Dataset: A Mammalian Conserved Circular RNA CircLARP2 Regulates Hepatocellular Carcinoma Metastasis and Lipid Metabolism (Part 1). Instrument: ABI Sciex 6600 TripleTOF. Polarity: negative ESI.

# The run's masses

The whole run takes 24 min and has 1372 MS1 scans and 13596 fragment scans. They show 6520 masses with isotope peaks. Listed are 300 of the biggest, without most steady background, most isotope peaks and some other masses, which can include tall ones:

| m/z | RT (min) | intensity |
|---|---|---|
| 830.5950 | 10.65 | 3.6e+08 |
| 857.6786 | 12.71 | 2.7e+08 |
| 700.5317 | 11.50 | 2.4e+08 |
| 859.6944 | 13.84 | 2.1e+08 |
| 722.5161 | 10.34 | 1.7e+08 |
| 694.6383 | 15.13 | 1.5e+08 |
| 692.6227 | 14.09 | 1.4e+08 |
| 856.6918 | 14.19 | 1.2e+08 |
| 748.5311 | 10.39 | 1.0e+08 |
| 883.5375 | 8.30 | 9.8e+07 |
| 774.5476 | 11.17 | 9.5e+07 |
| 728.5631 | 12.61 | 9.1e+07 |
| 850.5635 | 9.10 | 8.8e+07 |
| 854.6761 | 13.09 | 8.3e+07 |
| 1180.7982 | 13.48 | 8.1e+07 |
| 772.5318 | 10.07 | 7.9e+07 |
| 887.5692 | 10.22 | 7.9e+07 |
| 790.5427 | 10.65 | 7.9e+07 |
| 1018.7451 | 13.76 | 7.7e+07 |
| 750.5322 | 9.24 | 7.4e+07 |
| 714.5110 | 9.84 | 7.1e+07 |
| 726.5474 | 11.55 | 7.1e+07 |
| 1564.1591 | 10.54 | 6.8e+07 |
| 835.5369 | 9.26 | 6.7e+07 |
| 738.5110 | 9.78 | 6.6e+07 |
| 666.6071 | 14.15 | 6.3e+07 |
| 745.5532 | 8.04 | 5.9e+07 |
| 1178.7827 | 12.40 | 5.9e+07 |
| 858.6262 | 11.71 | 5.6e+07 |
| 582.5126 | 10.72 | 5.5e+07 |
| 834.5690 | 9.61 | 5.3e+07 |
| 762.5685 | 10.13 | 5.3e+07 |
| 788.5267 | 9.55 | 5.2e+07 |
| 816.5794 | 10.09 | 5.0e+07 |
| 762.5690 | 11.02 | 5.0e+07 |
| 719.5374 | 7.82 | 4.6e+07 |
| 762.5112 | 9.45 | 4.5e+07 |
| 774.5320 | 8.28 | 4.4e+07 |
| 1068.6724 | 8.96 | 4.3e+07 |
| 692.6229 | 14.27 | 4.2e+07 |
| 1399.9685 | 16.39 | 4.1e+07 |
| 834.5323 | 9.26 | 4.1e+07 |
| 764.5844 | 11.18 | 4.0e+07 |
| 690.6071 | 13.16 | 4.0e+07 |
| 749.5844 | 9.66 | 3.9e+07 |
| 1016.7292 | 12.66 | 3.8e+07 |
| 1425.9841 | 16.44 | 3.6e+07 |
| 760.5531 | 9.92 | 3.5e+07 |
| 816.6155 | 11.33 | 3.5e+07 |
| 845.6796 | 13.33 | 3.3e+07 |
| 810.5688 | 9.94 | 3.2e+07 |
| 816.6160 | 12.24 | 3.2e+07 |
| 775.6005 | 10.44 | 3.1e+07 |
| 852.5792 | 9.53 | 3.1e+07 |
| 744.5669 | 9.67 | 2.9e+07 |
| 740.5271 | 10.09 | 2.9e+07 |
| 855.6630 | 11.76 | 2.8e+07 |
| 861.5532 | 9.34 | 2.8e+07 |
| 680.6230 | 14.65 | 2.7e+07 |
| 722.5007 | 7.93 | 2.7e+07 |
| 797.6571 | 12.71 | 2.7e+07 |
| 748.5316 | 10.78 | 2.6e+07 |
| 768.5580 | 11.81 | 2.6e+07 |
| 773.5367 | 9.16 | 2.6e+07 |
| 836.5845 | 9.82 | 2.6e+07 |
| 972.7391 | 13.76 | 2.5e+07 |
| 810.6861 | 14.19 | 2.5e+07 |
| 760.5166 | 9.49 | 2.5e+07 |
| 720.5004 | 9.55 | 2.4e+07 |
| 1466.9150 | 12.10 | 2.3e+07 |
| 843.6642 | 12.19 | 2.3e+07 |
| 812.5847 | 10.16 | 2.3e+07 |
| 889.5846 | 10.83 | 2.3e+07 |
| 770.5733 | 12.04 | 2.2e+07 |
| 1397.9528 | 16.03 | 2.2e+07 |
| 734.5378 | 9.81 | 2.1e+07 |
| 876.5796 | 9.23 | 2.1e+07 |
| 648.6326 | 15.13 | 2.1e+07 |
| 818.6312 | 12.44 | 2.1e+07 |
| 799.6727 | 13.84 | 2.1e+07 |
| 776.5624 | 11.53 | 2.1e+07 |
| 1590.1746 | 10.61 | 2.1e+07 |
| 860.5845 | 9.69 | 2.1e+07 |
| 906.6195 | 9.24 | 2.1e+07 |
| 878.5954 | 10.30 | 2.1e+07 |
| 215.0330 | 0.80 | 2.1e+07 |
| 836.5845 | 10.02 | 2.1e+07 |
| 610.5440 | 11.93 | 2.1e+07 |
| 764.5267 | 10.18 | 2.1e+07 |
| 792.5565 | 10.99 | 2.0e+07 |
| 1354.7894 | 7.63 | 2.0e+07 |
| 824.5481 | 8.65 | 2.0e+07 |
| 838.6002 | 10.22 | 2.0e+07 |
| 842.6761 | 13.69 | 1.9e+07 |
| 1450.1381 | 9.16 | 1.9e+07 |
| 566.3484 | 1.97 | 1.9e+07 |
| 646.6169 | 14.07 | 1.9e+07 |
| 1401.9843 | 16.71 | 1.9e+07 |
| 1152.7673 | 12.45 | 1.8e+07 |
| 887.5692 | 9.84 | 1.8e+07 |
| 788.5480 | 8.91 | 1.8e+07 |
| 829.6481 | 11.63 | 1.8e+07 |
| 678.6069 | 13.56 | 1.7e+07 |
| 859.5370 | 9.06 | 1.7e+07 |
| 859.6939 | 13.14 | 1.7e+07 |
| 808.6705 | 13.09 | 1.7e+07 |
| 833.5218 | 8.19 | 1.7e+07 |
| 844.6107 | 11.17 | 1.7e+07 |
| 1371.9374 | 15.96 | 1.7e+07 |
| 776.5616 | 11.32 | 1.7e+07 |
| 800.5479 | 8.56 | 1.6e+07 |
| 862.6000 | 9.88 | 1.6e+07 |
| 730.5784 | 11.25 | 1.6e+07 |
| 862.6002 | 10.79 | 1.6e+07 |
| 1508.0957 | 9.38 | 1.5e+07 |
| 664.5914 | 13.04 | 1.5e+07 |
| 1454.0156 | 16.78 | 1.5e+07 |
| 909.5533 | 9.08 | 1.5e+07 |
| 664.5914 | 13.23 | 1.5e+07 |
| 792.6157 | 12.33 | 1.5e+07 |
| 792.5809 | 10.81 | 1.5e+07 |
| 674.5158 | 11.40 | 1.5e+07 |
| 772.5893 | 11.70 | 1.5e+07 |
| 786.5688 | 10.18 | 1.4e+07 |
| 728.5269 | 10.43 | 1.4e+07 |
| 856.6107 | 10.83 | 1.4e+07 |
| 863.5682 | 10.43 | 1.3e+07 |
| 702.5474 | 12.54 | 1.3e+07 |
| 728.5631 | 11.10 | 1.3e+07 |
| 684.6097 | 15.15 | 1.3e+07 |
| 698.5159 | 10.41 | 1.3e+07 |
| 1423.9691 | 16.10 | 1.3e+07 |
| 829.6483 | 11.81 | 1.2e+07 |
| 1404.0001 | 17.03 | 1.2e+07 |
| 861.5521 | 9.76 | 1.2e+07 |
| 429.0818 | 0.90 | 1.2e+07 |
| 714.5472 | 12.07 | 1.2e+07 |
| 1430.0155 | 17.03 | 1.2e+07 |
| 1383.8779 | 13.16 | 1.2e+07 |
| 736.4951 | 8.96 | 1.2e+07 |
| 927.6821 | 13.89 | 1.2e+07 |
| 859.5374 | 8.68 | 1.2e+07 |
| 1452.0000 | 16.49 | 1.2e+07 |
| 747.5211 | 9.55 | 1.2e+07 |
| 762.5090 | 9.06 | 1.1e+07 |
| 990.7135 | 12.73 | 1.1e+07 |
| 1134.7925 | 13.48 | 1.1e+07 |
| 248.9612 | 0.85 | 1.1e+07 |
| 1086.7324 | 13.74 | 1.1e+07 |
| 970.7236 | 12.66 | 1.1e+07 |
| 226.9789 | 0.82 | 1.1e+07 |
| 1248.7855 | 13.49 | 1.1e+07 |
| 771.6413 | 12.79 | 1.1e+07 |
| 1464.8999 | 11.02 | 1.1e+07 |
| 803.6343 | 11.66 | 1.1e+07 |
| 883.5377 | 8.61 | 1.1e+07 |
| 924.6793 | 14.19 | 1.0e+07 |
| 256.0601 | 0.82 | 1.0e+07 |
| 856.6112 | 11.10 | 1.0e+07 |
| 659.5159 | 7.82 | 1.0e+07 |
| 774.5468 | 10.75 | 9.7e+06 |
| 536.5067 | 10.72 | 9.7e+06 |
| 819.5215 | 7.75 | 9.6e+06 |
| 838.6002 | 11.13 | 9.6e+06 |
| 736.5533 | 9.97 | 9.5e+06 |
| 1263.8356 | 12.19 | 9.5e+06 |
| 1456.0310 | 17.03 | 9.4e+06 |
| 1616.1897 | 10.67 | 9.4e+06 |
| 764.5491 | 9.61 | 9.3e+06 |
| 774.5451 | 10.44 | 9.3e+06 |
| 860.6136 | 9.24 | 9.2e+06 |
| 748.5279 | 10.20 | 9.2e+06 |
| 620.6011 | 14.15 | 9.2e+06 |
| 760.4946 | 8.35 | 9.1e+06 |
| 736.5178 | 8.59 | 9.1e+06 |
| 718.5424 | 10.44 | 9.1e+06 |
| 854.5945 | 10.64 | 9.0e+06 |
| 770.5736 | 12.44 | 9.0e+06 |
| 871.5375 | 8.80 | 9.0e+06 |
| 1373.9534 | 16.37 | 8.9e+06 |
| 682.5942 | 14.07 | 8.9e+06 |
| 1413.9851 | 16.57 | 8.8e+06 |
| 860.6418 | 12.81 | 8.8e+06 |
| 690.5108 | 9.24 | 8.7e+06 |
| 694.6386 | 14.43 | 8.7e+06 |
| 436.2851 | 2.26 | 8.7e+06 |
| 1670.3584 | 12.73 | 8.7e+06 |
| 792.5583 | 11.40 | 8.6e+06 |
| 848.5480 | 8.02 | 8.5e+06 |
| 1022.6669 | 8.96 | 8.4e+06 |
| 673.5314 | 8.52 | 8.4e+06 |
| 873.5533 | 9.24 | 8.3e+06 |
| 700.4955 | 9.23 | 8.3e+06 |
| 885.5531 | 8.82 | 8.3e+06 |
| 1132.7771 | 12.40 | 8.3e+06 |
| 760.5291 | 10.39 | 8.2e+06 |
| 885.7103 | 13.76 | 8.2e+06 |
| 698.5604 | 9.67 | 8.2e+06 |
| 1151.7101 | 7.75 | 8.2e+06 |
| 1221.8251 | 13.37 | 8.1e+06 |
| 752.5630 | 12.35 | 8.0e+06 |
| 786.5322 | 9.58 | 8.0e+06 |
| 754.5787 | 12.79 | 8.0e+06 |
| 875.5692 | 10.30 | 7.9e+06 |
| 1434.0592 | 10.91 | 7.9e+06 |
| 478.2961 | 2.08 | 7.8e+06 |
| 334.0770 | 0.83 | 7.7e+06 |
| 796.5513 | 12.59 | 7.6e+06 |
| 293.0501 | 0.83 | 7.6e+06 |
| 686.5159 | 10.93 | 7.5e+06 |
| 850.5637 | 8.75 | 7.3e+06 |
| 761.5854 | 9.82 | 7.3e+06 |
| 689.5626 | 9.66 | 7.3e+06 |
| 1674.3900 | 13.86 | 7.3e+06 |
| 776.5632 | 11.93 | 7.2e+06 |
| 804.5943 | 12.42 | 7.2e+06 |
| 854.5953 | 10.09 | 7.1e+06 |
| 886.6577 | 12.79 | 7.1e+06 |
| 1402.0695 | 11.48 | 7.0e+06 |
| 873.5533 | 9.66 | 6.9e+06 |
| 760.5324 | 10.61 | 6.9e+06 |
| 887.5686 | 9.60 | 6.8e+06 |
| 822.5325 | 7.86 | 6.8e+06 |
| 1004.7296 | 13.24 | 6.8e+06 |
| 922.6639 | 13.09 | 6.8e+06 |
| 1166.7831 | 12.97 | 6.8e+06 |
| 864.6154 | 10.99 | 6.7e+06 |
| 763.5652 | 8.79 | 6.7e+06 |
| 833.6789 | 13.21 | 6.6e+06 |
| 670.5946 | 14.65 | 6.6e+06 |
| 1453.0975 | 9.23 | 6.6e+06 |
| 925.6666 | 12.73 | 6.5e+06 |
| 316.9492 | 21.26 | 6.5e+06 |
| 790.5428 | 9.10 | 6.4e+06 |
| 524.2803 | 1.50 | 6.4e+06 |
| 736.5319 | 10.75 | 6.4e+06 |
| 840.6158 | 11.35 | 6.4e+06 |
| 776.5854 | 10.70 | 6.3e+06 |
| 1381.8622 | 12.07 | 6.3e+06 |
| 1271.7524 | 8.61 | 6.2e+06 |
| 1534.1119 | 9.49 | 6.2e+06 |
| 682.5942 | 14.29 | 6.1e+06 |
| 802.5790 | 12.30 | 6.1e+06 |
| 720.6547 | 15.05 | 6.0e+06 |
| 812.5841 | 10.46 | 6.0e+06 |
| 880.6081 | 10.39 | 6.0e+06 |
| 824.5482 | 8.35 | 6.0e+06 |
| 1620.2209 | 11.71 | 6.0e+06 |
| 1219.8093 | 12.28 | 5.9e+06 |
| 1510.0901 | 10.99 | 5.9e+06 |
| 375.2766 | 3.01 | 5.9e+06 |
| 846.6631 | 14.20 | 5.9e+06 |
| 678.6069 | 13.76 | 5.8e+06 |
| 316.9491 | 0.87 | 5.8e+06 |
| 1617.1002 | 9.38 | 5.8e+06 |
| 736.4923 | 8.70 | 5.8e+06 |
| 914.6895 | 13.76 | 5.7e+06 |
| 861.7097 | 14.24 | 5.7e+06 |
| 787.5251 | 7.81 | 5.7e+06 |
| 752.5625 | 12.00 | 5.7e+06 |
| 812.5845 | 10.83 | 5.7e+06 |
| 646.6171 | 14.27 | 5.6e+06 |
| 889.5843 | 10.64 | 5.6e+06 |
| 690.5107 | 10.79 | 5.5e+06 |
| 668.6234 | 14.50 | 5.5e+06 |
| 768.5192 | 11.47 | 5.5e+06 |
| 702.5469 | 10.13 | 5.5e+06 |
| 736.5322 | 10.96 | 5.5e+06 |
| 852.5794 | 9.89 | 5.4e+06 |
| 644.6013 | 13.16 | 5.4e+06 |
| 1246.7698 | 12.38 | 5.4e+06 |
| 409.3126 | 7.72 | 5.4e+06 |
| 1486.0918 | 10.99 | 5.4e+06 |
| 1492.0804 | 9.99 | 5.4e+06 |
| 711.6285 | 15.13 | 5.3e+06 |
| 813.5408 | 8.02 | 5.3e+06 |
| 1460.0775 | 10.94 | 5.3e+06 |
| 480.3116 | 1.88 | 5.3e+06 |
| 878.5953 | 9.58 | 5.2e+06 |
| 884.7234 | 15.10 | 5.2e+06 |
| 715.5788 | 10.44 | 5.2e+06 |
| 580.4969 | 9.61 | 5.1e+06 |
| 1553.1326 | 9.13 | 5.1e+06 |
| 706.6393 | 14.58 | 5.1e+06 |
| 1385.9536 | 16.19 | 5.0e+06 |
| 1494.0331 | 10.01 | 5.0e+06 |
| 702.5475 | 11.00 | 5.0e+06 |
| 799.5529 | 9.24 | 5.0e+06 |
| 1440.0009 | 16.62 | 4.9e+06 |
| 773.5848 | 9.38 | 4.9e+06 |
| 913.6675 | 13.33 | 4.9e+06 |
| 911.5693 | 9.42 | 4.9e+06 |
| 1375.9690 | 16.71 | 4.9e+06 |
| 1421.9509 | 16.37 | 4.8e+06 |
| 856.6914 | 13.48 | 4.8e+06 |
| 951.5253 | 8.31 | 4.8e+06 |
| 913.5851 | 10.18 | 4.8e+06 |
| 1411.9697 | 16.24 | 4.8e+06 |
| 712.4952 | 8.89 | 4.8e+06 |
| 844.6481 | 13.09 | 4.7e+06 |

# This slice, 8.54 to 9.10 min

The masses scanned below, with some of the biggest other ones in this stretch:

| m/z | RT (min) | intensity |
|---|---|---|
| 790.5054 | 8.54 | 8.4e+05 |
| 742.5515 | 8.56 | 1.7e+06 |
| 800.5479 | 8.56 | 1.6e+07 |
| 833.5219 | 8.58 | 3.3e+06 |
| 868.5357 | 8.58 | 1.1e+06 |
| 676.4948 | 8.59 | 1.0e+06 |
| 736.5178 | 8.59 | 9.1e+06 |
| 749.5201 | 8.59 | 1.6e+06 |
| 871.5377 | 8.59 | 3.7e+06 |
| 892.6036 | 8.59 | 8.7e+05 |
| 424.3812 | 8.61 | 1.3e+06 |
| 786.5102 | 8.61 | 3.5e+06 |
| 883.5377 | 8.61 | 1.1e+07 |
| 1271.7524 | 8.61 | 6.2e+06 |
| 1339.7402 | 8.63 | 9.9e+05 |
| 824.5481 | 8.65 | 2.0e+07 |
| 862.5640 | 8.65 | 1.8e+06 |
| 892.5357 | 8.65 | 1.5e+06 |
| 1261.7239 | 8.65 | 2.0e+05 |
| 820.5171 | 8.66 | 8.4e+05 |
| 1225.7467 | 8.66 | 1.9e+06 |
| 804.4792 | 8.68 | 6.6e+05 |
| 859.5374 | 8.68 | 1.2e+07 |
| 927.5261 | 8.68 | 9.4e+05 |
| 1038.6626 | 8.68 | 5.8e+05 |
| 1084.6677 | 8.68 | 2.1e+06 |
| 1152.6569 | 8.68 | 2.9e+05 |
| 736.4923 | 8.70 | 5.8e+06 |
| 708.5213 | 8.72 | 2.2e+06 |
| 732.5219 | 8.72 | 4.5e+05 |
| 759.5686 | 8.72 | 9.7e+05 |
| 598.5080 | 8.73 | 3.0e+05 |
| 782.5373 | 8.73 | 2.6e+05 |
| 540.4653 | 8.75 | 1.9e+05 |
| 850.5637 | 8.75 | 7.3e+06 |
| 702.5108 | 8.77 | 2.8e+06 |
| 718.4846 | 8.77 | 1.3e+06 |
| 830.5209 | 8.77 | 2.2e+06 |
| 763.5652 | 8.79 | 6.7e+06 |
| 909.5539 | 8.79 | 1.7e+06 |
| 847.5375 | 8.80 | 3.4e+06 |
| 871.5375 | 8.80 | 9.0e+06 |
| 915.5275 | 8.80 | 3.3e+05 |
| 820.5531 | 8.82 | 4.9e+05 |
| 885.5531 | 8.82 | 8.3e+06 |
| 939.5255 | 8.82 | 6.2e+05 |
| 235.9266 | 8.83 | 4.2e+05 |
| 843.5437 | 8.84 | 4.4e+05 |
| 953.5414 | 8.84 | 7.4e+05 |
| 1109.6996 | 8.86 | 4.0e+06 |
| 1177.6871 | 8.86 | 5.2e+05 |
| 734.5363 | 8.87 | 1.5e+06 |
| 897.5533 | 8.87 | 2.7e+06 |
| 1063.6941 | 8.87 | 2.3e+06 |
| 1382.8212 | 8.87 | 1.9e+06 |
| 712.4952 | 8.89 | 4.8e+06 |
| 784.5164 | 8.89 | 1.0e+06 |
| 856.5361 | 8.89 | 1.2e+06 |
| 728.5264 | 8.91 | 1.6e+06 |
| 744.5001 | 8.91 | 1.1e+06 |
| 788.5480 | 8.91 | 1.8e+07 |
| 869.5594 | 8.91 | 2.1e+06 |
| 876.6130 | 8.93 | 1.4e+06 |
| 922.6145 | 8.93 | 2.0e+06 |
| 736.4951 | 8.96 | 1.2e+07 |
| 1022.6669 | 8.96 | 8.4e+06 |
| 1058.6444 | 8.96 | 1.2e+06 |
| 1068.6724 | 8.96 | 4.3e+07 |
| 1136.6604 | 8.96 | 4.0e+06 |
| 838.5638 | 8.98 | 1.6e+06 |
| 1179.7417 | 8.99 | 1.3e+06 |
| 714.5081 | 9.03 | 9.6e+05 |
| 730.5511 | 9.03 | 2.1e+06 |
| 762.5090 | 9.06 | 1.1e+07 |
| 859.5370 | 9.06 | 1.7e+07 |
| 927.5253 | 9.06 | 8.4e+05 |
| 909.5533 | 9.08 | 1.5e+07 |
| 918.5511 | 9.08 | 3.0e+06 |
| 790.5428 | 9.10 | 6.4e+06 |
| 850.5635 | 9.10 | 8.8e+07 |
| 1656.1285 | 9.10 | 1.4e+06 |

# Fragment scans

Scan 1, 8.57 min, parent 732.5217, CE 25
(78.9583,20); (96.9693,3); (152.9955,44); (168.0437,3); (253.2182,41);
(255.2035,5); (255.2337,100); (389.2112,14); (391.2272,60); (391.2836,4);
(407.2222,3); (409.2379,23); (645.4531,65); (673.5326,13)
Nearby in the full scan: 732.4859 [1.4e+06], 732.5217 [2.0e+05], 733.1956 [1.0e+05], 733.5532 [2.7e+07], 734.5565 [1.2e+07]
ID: Ion formula probably C39H75NO9P-. The spectrum may be mixed.
Peaks:
- 645.4531 = C35H66O8P- (loss of C4H9NO)
- 409.2379 = C19H38O7P-
- 391.2272 = C19H36O6P-
- 389.2112 = C19H34O6P-
- 255.2337 = C16H31O2-
- 253.2182 = C16H29O2-
- 152.9955 = C3H6O5P-

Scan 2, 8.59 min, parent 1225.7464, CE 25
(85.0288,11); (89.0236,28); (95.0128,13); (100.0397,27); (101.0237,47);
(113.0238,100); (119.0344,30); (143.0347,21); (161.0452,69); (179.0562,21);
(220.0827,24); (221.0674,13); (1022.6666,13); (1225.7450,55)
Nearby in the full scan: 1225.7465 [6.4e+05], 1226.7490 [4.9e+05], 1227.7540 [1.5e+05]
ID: Ion formula C60H109N2O23-; adduct and structure open.
Peaks:
- 1225.7450 = C60H109N2O23- precursor
- 1022.6666 = C52H96NO18-
- 221.0674 = C8H13O7-
- 220.0827 = C8H14NO6-
- 179.0562 = C6H11O6-
- 161.0452 = C6H9O5-
- 143.0347 = C6H7O4-
- 119.0344 = C4H7O4-
- 85.0288 = C4H5O2-

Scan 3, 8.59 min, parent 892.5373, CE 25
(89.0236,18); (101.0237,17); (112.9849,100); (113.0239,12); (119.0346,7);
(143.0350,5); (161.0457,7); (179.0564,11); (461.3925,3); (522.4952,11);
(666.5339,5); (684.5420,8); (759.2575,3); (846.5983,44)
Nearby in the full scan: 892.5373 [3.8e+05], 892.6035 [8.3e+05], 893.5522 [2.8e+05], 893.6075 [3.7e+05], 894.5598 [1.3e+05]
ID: Ion formula C46H80NNaO12P-; adduct and structure open. This ion alone may not settle the call. The spectrum may be mixed.

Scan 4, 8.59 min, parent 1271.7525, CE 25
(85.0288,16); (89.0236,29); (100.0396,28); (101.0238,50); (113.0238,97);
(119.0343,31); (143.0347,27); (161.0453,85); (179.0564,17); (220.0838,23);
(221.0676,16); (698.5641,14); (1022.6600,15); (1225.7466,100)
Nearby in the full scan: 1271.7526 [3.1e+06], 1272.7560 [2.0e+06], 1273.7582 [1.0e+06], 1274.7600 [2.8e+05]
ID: Comes out with scan 2, and the two masses fit one molecule, C60H110N2O23, as [M-H]- there and [M+HCOO]- here. The ion is then C61H111N2O25-.

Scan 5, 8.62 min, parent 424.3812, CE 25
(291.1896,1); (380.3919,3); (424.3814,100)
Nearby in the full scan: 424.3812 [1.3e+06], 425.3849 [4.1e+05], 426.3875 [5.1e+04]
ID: C26H50NO3-; most likely C26H51NO3 as [M-H]-. No structure assigned. This scan alone may not settle the call.
Peaks:
- 424.3814 = C26H50NO3- precursor
- 380.3919 = C25H50NO- (loss of CO2)
Candidates for C26H51NO3 [M-H]-, with the chance of each:
- Tetracosanoylglycine, CCCCCCCCCCCCCCCCCCCCCCCC(=O)NCC(=O)O (42%)
- none of these (58%)

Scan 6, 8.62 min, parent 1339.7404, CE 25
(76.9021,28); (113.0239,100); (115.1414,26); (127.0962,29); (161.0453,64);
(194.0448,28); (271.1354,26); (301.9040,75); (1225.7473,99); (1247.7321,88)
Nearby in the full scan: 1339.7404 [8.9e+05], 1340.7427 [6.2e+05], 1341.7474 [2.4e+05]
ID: Comes out with scan 2, and the two masses fit one molecule, C60H110N2O23, as [M-H]- there and [M+CF3COO]- here. Going by this scan only: Ion formula probably C62H112N2NaO27-. This ion alone may not settle the call.
Peaks:
- 271.1354 = C17H19O3-
- 194.0448 = C7H9NNaO4-
- 161.0453 = C6H9O5-
- 113.0239 = C5H5O3-

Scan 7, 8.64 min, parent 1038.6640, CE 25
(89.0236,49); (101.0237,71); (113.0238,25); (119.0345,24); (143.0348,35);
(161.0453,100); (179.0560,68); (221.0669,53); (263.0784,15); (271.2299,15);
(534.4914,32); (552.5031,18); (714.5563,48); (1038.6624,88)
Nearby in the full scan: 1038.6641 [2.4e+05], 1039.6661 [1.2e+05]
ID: Tentatively Gb3Cer t18:0/16:1, CCCCCCCCCC=CCCCCC(=O)NC(COC1OC(CO)C(OC2OC(CO)C(OC3OC(CO)C(O)C(O)C3O)C(O)C2O)C(O)C1O)C(O)C(O)CCCCCCCCCCCCCC or a related isomer (C52H97NO19, [M-H]-).
Peaks:
- 1038.6624 = C52H96NO19- precursor
- 714.5563 = C40H76NO9-
- 263.0784 = C10H15O8-
- 221.0669 = C8H13O7-
- 179.0560 = C6H11O6-
- 161.0453 = C6H9O5-
- 143.0348 = C6H7O4-
- 119.0345 = C4H7O4-
- 113.0238 = C5H5O3-
Candidates for C52H97NO19 [M-H]-, with the chance of each:
- Gb3Cer t18:0/16:1, CCCCCCCCCC=CCCCCC(=O)NC(COC1OC(CO)C(OC2OC(CO)C(OC3OC(CO)C(O)C(O)C3O)C(O)C2O)C(O)C1O)C(O)C(O)CCCCCCCCCCCCCC (6%)
- iGb3Cer t18:0/16:1, CCCCCCCCCC=CCCCCC(=O)NC(COC1OC(CO)C(OC2OC(CO)C(O)C(OC3OC(CO)C(O)C(O)C3O)C2O)C(O)C1O)C(O)C(O)CCCCCCCCCCCCCC (3%)
- CCCCCCCCCCCCCC=CC(O)C(COC1OC(CO)C(OC2OC(CO)C(OC3OC(CO)C(O)C(O)C3O)C(O)C2O)C(O)C1O)NC(=O)C(O)CCCCCCCCCCCCCC (in silico) (3%)
- none of these (88%)

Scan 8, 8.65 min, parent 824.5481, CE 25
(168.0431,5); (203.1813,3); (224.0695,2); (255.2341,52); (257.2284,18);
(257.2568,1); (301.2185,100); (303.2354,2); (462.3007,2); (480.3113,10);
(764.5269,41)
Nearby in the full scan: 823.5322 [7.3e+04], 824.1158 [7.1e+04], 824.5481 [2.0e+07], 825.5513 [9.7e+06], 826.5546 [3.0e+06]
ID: PC 16:0_20:5, C44H78NO8P, [M+HCOO]-; phosphatidylcholine by its class-specific fragments.
Peaks:
- 764.5269 = C43H75NO8P- (loss of C2H4O2)
- 480.3113 = C23H47NO7P-
- 301.2185 = C20H29O2-
- 257.2284 = C19H29-
- 255.2341 = C16H31O2-
- 168.0431 = C4H11NO4P-

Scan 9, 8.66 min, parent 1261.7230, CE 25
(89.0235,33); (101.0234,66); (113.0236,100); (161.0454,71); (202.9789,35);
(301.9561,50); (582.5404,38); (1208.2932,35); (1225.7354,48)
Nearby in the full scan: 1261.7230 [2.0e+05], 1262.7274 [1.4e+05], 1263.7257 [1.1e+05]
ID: Elutes with scan 2, and the two masses fit one molecule, C60H110N2O23, as [M-H]- there and [M+Cl]- here. The ion is then C60H110ClN2O23-.

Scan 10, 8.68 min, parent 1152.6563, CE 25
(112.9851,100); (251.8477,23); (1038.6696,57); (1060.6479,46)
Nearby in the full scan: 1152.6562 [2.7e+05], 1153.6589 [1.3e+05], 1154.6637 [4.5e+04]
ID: Elutes with scan 7, and the two masses fit one molecule, C52H97NO19, as [M-H]- there and [M+CF3COO]- here. That would make the ion C54H97F3NO21-.
Peaks:
- 112.9851 = C2F3O2-

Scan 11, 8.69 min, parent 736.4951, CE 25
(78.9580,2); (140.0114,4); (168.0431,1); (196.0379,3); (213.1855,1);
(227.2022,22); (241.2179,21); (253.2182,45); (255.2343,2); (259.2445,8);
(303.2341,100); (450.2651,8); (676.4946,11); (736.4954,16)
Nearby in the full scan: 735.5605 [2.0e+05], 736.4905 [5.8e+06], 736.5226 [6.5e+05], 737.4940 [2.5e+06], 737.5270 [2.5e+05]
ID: PE 16:1_20:4, C41H72NO8P, [M-H]-; phosphatidylethanolamine by its class-specific fragments.
Peaks:
- 736.4954 = C41H71NO8P- precursor
- 450.2651 = C21H41NO7P-
- 303.2341 = C20H31O2-
- 259.2445 = C19H31-
- 253.2182 = C16H29O2-
- 241.2179 = C15H29O2-
- 227.2022 = C14H27O2-
- 140.0114 = C2H7NO4P-

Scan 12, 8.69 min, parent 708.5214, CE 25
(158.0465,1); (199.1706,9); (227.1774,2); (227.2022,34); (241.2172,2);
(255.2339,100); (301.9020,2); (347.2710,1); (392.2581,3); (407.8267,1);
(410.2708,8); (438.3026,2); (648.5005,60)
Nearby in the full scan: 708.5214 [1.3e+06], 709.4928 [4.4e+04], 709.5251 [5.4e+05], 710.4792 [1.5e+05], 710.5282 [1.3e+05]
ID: Tentatively the lipid PC O-28:0 (C36H74NO7P, [M+HCOO]-).
Peaks:
- 648.5005 = C35H71NO7P- (loss of C2H4O2)
- 255.2339 = C16H31O2-
- 227.2022 = C14H27O2-
- 199.1706 = C12H23O2-

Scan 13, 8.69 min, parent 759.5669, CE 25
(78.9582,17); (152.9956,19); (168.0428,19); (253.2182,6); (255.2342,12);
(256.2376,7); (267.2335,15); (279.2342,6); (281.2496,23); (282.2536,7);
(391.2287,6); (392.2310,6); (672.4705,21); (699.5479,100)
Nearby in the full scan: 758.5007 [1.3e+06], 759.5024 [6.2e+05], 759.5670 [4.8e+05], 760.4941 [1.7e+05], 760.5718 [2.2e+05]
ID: C41H80N2O8P-; most likely C40H79N2O6P as [M+HCOO]-. No structure assigned. The spectrum may be mixed.
Peaks:
- 699.5479 = C39H76N2O6P- (loss of C2H4O2)
- 391.2287 = C26H31O3-
- 281.2496 = C18H33O2-
- 279.2342 = C18H31O2-
- 267.2335 = C17H31O2-
- 255.2342 = C16H31O2-
- 253.2182 = C16H29O2-
- 168.0428 = C4H11NO4P-

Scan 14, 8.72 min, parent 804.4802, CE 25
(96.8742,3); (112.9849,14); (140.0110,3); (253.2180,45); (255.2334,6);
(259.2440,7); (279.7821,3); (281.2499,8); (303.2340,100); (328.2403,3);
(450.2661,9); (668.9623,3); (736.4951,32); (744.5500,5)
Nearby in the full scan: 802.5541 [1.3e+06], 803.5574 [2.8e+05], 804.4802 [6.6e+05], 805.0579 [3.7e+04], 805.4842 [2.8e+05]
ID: Elutes with scan 11, and the two masses fit one molecule, C41H72NO8P, as [M-H]- there and [M-H+HCOONa]- here. That would make the ion C42H72NNaO10P-.
Peaks:
- 736.4951 = C41H71NO8P- (loss of CHNaO2)
- 303.2340 = C20H31O2-
- 281.2499 = C18H33O2-
- 259.2440 = C19H31-
- 255.2334 = C16H31O2-
- 253.2180 = C16H29O2-

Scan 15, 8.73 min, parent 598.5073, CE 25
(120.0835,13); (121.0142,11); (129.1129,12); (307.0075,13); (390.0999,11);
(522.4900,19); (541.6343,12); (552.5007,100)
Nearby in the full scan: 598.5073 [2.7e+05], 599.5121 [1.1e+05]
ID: Ion formula probably C35H68NO6-.
Peaks:
- 552.5007 = C34H66NO4- (loss of CH2O2)
- 522.4900 = C33H64NO3- (loss of C2H4O3)
- 121.0142 = C3H5O5-

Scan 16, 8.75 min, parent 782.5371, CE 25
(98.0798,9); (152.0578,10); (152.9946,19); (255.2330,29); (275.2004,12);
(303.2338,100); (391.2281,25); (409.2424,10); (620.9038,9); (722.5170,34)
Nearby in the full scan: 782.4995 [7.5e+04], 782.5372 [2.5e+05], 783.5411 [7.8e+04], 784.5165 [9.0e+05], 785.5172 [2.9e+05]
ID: Ion formula probably C43H77NO9P-. Class: Glycerophospholipids.
Peaks:
- 722.5170 = C41H73NO7P- (loss of C2H4O2)
- 391.2281 = C26H31O3-
- 303.2338 = C20H31O2-
- 255.2330 = C16H31O2-
- 152.0578 = C4H10NO5-

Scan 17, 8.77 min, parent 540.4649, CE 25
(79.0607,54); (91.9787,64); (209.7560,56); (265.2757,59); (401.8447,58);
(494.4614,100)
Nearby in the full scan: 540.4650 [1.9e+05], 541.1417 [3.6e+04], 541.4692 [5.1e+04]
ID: Ion formula probably C32H62NO5-. Much of the strong signal is not assigned to this ion.

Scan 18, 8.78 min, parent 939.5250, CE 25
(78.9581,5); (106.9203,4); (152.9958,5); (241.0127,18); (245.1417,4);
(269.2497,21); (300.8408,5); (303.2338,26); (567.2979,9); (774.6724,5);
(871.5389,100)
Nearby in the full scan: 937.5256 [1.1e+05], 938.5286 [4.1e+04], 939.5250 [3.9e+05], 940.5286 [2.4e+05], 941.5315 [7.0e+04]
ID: Tentatively the lipid PI 37:4 (C46H81O13P, [M-H+HCOONa]-). This ion alone may not settle the call.
Peaks:
- 871.5389 = C46H80O13P- (loss of CHNaO2)
- 303.2338 = C20H31O2-
- 269.2497 = C17H33O2-

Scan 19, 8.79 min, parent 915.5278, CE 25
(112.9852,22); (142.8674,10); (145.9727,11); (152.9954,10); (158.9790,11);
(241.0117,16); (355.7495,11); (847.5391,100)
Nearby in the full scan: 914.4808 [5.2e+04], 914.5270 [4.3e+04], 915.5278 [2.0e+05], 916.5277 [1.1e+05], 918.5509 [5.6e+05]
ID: Tentatively the lipid PI 36:5 (C45H77O13P, [M+CH3COO]-).
Peaks:
- 152.9954 = C3H6O5P-

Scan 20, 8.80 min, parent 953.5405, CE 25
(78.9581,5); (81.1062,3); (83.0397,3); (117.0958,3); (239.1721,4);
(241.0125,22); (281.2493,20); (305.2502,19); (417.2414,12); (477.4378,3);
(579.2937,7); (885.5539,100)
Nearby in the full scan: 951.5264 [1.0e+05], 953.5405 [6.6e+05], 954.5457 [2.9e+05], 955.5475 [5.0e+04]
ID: Comes out with scan 18, and together they fit one molecule, C46H81O13P, as [M-H+HCOONa]- there and [M-H+CH3COONa]- here. From this scan alone: Tentatively the lipid PI 38:4 (C47H83O13P, [M-H+HCOONa]-). This ion alone may not settle the call.
Peaks:
- 885.5539 = C47H82O13P- (loss of CHNaO2)
- 579.2937 = C25H49NaO11P-
- 305.2502 = C20H33O2-
- 281.2493 = C18H33O2-

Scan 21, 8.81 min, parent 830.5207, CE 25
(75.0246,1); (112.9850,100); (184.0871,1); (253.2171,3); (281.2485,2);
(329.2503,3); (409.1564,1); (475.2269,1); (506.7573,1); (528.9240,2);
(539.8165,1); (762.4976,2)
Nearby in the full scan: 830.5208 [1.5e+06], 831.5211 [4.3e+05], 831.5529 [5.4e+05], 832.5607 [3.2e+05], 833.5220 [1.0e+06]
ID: Ion formula probably C43H77NO12P-. This ion alone may not settle the call. Much of the strong signal is not assigned to this ion.

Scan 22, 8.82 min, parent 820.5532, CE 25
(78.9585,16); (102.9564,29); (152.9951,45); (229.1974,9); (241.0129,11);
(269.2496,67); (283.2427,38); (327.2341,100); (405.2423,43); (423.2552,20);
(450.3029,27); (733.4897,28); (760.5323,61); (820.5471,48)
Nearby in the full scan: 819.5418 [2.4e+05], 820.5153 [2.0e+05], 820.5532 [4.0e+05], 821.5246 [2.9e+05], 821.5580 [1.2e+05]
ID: Ion formula probably C46H79NO9P-.
Peaks:
- 820.5471 = C46H79NO9P- precursor
- 760.5323 = C44H75NO7P- (loss of C2H4O2)
- 450.3029 = C29H40NO3-
- 423.2552 = C27H35O4-
- 405.2423 = C20H38O6P-
- 327.2341 = C22H31O2-
- 269.2496 = C17H33O2-
- 241.0129 = C6H10O8P-
- 229.1974 = C17H25-
- 78.9585 = O3P-

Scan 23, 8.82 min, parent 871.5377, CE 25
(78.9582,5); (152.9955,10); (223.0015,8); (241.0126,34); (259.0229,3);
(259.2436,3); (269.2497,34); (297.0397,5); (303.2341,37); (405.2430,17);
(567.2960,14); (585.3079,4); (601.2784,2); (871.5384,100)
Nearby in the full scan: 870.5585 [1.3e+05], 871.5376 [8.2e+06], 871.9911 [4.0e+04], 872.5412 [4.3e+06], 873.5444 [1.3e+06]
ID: Appears at about the same time as scan 18, and together they fit one molecule, C46H81O13P, as [M-H+HCOONa]- there and [M-H]- here. [M-H]- of PI 17:0_20:4, C46H81O13P (rule-based lipid annotation).
Peaks:
- 871.5384 = C46H80O13P- precursor
- 585.3079 = C26H50O12P-
- 567.2960 = C26H48O11P-
- 405.2430 = C20H38O6P-
- 303.2341 = C20H31O2-
- 297.0397 = C9H14O9P-
- 269.2497 = C17H33O2-
- 259.2436 = C19H31-
- 259.0229 = C6H12O9P-
- 241.0126 = C6H10O8P-
- 223.0015 = C6H8O7P-
- 152.9955 = C3H6O5P-

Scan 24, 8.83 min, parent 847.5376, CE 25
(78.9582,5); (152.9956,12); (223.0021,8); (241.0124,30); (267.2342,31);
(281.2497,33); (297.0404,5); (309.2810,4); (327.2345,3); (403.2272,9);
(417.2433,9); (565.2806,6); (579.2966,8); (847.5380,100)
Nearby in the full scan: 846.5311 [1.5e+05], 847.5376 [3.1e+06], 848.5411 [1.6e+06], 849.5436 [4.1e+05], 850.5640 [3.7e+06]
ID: phosphatidylinositol; PI 17:1_18:1; C44H81O13P; [M-H]-.
Peaks:
- 847.5380 = C44H80O13P- precursor
- 579.2966 = C27H48O11P-
- 565.2806 = C26H46O11P-
- 417.2433 = C21H38O6P-
- 403.2272 = C20H36O6P-
- 327.2345 = C22H31O2-
- 309.2810 = C20H37O2-
- 281.2497 = C18H33O2-
- 267.2342 = C17H31O2-
- 241.0124 = C6H10O8P-
- 223.0021 = C6H8O7P-
- 152.9956 = C3H6O5P-

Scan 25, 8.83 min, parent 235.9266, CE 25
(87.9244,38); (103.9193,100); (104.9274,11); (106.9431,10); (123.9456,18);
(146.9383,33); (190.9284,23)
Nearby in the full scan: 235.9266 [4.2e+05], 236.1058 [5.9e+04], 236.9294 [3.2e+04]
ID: Reads as inorganic or metal-containing ion.

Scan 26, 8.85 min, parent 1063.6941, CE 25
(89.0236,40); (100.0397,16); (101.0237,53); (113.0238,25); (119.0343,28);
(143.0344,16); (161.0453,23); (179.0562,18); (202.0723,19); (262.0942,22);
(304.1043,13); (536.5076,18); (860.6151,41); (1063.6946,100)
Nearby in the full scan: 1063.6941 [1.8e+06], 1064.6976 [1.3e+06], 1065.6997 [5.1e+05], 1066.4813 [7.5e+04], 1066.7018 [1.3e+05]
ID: Ion formula C54H99N2O18-; adduct and structure open.

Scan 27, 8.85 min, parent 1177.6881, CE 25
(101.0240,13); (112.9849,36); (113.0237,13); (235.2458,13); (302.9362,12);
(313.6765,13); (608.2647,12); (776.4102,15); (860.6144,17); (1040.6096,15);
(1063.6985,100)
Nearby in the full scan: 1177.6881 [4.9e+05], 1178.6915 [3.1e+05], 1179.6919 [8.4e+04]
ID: Elutes with scan 26, and the two masses fit one molecule, C54H100N2O18, as [M-H]- there and [M+CF3COO]- here. The ion is then C56H100F3N2O20-.

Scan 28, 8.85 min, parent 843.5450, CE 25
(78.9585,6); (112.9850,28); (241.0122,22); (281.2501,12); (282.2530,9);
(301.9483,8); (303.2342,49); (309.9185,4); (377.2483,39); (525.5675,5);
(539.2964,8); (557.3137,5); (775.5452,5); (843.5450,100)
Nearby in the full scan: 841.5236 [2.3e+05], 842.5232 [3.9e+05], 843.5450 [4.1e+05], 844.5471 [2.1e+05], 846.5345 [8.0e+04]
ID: Ion formula C45H80O12P-; adduct and structure open. This scan alone may not settle the call.
Peaks:
- 843.5450 = C45H80O12P- precursor
- 377.2483 = C19H38O5P-
- 303.2342 = C20H31O2-
- 281.2501 = C18H33O2-
- 241.0122 = C6H10O8P-
- 78.9585 = O3P-

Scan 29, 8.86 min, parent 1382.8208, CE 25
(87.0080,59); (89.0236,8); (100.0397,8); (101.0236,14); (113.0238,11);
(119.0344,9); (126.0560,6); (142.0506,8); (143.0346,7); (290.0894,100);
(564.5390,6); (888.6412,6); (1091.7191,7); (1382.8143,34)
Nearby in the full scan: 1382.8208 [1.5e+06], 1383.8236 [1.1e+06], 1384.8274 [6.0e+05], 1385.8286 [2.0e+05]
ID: C67H120N3O26-; most likely C67H121N3O26 as [M-H]-. No structure assigned. Class: Sphingolipids.
Peaks:
- 1382.8143 = C67H120N3O26- precursor
- 888.6412 = C43H90N3O15-
- 290.0894 = C11H16NO8-
- 143.0346 = C6H7O4-
- 142.0506 = C6H8NO3-
- 126.0560 = C6H8NO2-

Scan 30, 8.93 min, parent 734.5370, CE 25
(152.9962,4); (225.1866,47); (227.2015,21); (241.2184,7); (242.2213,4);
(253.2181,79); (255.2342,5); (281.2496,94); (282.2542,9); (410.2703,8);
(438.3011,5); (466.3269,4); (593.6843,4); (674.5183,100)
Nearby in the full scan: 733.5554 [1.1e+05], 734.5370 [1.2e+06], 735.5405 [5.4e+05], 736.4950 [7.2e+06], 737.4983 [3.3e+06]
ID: Ion formula probably C39H77NO9P-. Class: Glycerophospholipids.
Peaks:
- 438.3011 = C21H45NO6P-
- 410.2703 = C19H41NO6P-
- 281.2496 = C18H33O2-
- 255.2342 = C16H31O2-
- 253.2181 = C16H29O2-
- 241.2184 = C15H29O2-
- 227.2015 = C14H27O2-
- 225.1866 = C14H25O2-

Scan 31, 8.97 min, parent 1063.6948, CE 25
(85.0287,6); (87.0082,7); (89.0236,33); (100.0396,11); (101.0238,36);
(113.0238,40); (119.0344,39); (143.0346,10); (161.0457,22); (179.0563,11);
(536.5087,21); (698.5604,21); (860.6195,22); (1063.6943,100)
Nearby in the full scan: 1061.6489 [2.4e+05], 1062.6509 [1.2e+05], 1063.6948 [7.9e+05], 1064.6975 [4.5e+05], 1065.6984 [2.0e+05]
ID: Ion formula C54H99N2O18-; adduct and structure open.

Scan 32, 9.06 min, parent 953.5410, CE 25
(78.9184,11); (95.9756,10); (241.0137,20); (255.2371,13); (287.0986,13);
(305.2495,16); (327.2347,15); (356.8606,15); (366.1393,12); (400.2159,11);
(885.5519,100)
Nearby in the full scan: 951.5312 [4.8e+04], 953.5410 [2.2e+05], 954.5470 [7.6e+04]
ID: This mass peaks at the same time as that of scan 23, and the two masses fit one molecule, C46H81O13P, as [M-H]- there and [M-H+CH3COONa]- here. Going by this scan only: Tentatively the lipid PI 38:4 (C47H83O13P, [M-H+HCOONa]-). This ion alone may not settle the call.
Peaks:
- 400.2159 = C22H34NaO3P-•
- 327.2347 = C22H31O2-
- 305.2495 = C20H33O2-
- 241.0137 = C6H10O8P-

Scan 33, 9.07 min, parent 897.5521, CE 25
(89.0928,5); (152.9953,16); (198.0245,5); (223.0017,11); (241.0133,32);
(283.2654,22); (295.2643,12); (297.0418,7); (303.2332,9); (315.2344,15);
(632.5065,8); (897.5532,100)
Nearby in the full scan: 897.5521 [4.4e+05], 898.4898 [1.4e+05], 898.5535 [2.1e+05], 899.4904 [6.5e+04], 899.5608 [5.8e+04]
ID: Fragments are those of a phosphatidylinositol. Mass fits PI 39:5, C48H83O13P, as [M-H]-.
Peaks:
- 897.5532 = C48H82O13P- precursor
- 315.2344 = C21H31O2-
- 303.2332 = C20H31O2-
- 297.0418 = C16H9O6-
- 295.2643 = C19H35O2-
- 283.2654 = C18H35O2-
- 241.0133 = C6H10O8P-
- 223.0017 = C6H8O7P-

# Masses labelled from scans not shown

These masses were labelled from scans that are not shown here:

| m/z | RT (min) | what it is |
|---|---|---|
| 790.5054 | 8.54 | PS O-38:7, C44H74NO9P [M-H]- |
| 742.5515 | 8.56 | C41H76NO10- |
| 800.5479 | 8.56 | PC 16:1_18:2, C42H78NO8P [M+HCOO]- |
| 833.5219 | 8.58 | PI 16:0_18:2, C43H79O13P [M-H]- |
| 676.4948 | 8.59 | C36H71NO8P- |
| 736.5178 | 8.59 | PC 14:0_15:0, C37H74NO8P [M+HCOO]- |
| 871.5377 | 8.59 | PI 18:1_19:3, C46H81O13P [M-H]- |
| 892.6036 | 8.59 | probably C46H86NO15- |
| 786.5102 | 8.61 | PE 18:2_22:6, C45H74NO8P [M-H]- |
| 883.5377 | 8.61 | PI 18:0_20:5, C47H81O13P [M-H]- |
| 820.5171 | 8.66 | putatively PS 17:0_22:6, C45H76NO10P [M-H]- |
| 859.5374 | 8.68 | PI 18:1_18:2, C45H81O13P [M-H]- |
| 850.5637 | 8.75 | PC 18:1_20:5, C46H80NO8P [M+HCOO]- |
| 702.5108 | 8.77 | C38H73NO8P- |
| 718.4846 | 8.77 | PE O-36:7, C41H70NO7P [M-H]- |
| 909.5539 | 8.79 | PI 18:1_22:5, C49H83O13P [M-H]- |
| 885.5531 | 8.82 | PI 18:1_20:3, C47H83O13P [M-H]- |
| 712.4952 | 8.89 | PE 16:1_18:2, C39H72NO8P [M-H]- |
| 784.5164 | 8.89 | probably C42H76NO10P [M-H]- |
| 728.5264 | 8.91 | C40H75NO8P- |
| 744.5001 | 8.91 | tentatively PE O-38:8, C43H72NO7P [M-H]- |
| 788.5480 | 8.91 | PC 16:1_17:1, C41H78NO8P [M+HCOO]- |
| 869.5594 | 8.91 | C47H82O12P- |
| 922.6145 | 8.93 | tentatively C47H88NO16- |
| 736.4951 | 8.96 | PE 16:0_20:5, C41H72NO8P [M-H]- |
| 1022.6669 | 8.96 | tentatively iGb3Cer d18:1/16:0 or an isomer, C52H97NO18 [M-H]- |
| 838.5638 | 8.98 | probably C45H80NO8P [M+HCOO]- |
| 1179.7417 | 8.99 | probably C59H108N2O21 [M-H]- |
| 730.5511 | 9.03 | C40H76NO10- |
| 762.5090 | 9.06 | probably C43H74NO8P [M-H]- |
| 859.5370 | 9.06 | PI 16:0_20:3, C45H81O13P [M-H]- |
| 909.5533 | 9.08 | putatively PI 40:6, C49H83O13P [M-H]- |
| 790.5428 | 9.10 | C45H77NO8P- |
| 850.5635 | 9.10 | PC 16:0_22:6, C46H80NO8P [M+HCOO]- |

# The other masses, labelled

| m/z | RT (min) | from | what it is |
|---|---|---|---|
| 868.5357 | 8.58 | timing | probably [M+HCOO+HCOONa]- of the molecule that gives 800.5479 (PC 16:1_18:2) |
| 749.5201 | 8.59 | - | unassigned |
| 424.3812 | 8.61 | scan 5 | probably C26H51NO3 [M-H]- |
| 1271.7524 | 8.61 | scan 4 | probably C61H111N2O25-, which with 1261.7239 and 1339.7402 fits [M+HCOO]- of C60H110N2O23 |
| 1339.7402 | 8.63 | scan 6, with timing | probably [M+HCOO+HCOONa]- of the molecule that gives 1271.7524 (C60H110N2O23) |
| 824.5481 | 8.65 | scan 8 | PC 16:0_20:5, C44H78NO8P [M+HCOO]- |
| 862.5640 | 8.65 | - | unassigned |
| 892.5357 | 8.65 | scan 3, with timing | probably [M+HCOO+HCOONa]- of the molecule that gives 824.5481 (PC 16:0_20:5) |
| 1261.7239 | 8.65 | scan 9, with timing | probably [M+Cl]- of the molecule that gives 1271.7524 (C60H110N2O23) |
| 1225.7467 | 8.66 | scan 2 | C60H109N2O23- |
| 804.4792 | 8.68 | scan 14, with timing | probably [M-H+HCOONa]- of the molecule that gives 736.4923 (PE 16:1_20:4) |
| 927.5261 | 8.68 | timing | probably [M-H+HCOONa]- of the molecule that gives 859.5374 (PI 18:1_18:2) |
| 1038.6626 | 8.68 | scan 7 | tentatively Gb3Cer t18:0/16:1 or an isomer, C52H97NO19 [M-H]- |
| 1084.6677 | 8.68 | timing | probably [M+HCOO]- of the molecule that gives 1038.6626 (tentatively Gb3Cer t18:0/16:1 or an isomer) |
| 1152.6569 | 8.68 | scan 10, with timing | probably [M+CF3COO]- of the molecule that gives 1038.6626 (tentatively Gb3Cer t18:0/16:1 or an isomer) |
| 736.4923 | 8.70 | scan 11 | PE 16:1_20:4, C41H72NO8P [M-H]- |
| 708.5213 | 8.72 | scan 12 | tentatively PC O-28:0, C36H74NO7P [M+HCOO]- |
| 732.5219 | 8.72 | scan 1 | tentatively C39H75NO9P- (the spectrum may be mixed) |
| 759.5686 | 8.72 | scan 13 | probably C40H79N2O6P [M+HCOO]- (the spectrum may be mixed) |
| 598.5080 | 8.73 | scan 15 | tentatively C35H68NO6- |
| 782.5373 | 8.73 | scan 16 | tentatively C43H77NO9P- |
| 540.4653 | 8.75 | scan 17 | tentatively C32H62NO5- (the spectrum may be mixed) |
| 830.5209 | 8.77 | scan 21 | tentatively C43H77NO12P- (the spectrum may be mixed) |
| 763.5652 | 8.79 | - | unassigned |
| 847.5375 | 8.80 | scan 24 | PI 17:1_18:1, C44H81O13P [M-H]- |
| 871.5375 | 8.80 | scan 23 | PI 17:0_20:4, C46H81O13P [M-H]- |
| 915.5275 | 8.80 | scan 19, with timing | tentatively PI 36:5, C45H77O13P [M+CH3COO]-, though it may just be [M-H+HCOONa]- of the molecule that gives 847.5375 (PI 17:1_18:1) |
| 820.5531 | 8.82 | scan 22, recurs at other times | tentatively C46H79NO9P- (perhaps background, or a peak's tail) |
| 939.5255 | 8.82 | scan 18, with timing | probably [M-H+HCOONa]- of the molecule that gives 871.5375 (PI 17:0_20:4) |
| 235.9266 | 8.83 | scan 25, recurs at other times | probably an inorganic or metal-containing ion (perhaps background, or a peak's tail) |
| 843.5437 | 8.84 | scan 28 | probably C45H80O12P- |
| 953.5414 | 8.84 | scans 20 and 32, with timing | tentatively PI 38:4, C47H83O13P [M-H+HCOONa]-, though it may just be [M-H+CH3COONa]- of the molecule that gives 871.5375 (PI 17:0_20:4) |
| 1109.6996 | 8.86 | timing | probably [M+HCOO]- of the molecule that gives 1063.6941 (C54H100N2O18) |
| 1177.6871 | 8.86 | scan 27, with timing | probably [M+CF3COO]- of the molecule that gives 1063.6941 (C54H100N2O18) |
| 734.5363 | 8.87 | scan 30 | tentatively C39H77NO9P- |
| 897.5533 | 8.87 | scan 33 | PI 39:5, C48H83O13P [M-H]- |
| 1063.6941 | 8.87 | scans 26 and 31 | probably C54H99N2O18-, which with 1109.6996 and 1177.6871 fits [M-H]- of C54H100N2O18 |
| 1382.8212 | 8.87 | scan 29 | probably C67H121N3O26 [M-H]- |
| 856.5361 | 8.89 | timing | probably [M+HCOO+HCOONa]- of the molecule that gives 788.5480 (PC 16:1_17:1) |
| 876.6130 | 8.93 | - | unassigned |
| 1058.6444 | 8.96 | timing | probably [M+Cl]- of the molecule that gives 1022.6669 (tentatively iGb3Cer d18:1/16:0 or an isomer) |
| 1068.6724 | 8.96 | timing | probably [M+HCOO]- of the molecule that gives 1022.6669 (tentatively iGb3Cer d18:1/16:0 or an isomer) |
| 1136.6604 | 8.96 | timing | probably [M+CF3COO]- of the molecule that gives 1022.6669 (tentatively iGb3Cer d18:1/16:0 or an isomer) |
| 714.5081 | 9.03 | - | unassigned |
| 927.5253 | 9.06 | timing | probably [M-H+HCOONa]- of the molecule that gives 859.5370 (PI 16:0_20:3) |
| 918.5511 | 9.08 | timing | probably [M+HCOO+HCOONa]- of the molecule that gives 850.5635 (PC 16:0_22:6) |
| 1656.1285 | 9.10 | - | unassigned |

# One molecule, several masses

- At 8.56 min, 2 masses probably come from one molecule, PC 16:1_18:2 (C42H78NO8P): 800.5479 [M+HCOO]- and 868.5357 [M+HCOO+HCOONa]-.
- At 8.61 min, 3 masses probably come from one molecule, C60H110N2O23: 1271.7524 [M+HCOO]-, 1261.7239 [M+Cl]- and 1339.7402 [M+HCOO+HCOONa]-.
- At 8.65 min, 2 masses probably come from one molecule, PC 16:0_20:5 (C44H78NO8P): 824.5481 [M+HCOO]- and 892.5357 [M+HCOO+HCOONa]-.
- At 8.68 min, 2 masses probably come from one molecule, PI 18:1_18:2 (C45H81O13P): 859.5374 [M-H]- and 927.5261 [M-H+HCOONa]-.
- At 8.68 min, 3 masses probably come from one molecule, tentatively Gb3Cer t18:0/16:1 or an isomer (C52H97NO19): 1038.6626 [M-H]-, 1084.6677 [M+HCOO]- and 1152.6569 [M+CF3COO]-.
- At 8.70 min, 2 masses probably come from one molecule, PE 16:1_20:4 (C41H72NO8P): 736.4923 [M-H]- and 804.4792 [M-H+HCOONa]-.
- At 8.80 min, 2 masses probably come from one molecule, PI 17:0_20:4 (C46H81O13P): 871.5375 [M-H]- and 939.5255 [M-H+HCOONa]-.
- At 8.87 min, 3 masses probably come from one molecule, C54H100N2O18: 1063.6941 [M-H]-, 1109.6996 [M+HCOO]- and 1177.6871 [M+CF3COO]-.
- At 8.91 min, 2 masses probably come from one molecule, PC 16:1_17:1 (C41H78NO8P): 788.5480 [M+HCOO]- and 856.5361 [M+HCOO+HCOONa]-.
- At 8.96 min, 4 masses probably come from one molecule, tentatively iGb3Cer d18:1/16:0 or an isomer (C52H97NO18): 1022.6669 [M-H]-, 1068.6724 [M+HCOO]-, 1058.6444 [M+Cl]- and 1136.6604 [M+CF3COO]-.
- At 9.06 min, 2 masses probably come from one molecule, PI 16:0_20:3 (C45H81O13P): 859.5370 [M-H]- and 927.5253 [M-H+HCOONa]-.
- At 9.10 min, 2 masses probably come from one molecule, PC 16:0_22:6 (C46H80NO8P): 850.5635 [M+HCOO]- and 918.5511 [M+HCOO+HCOONa]-.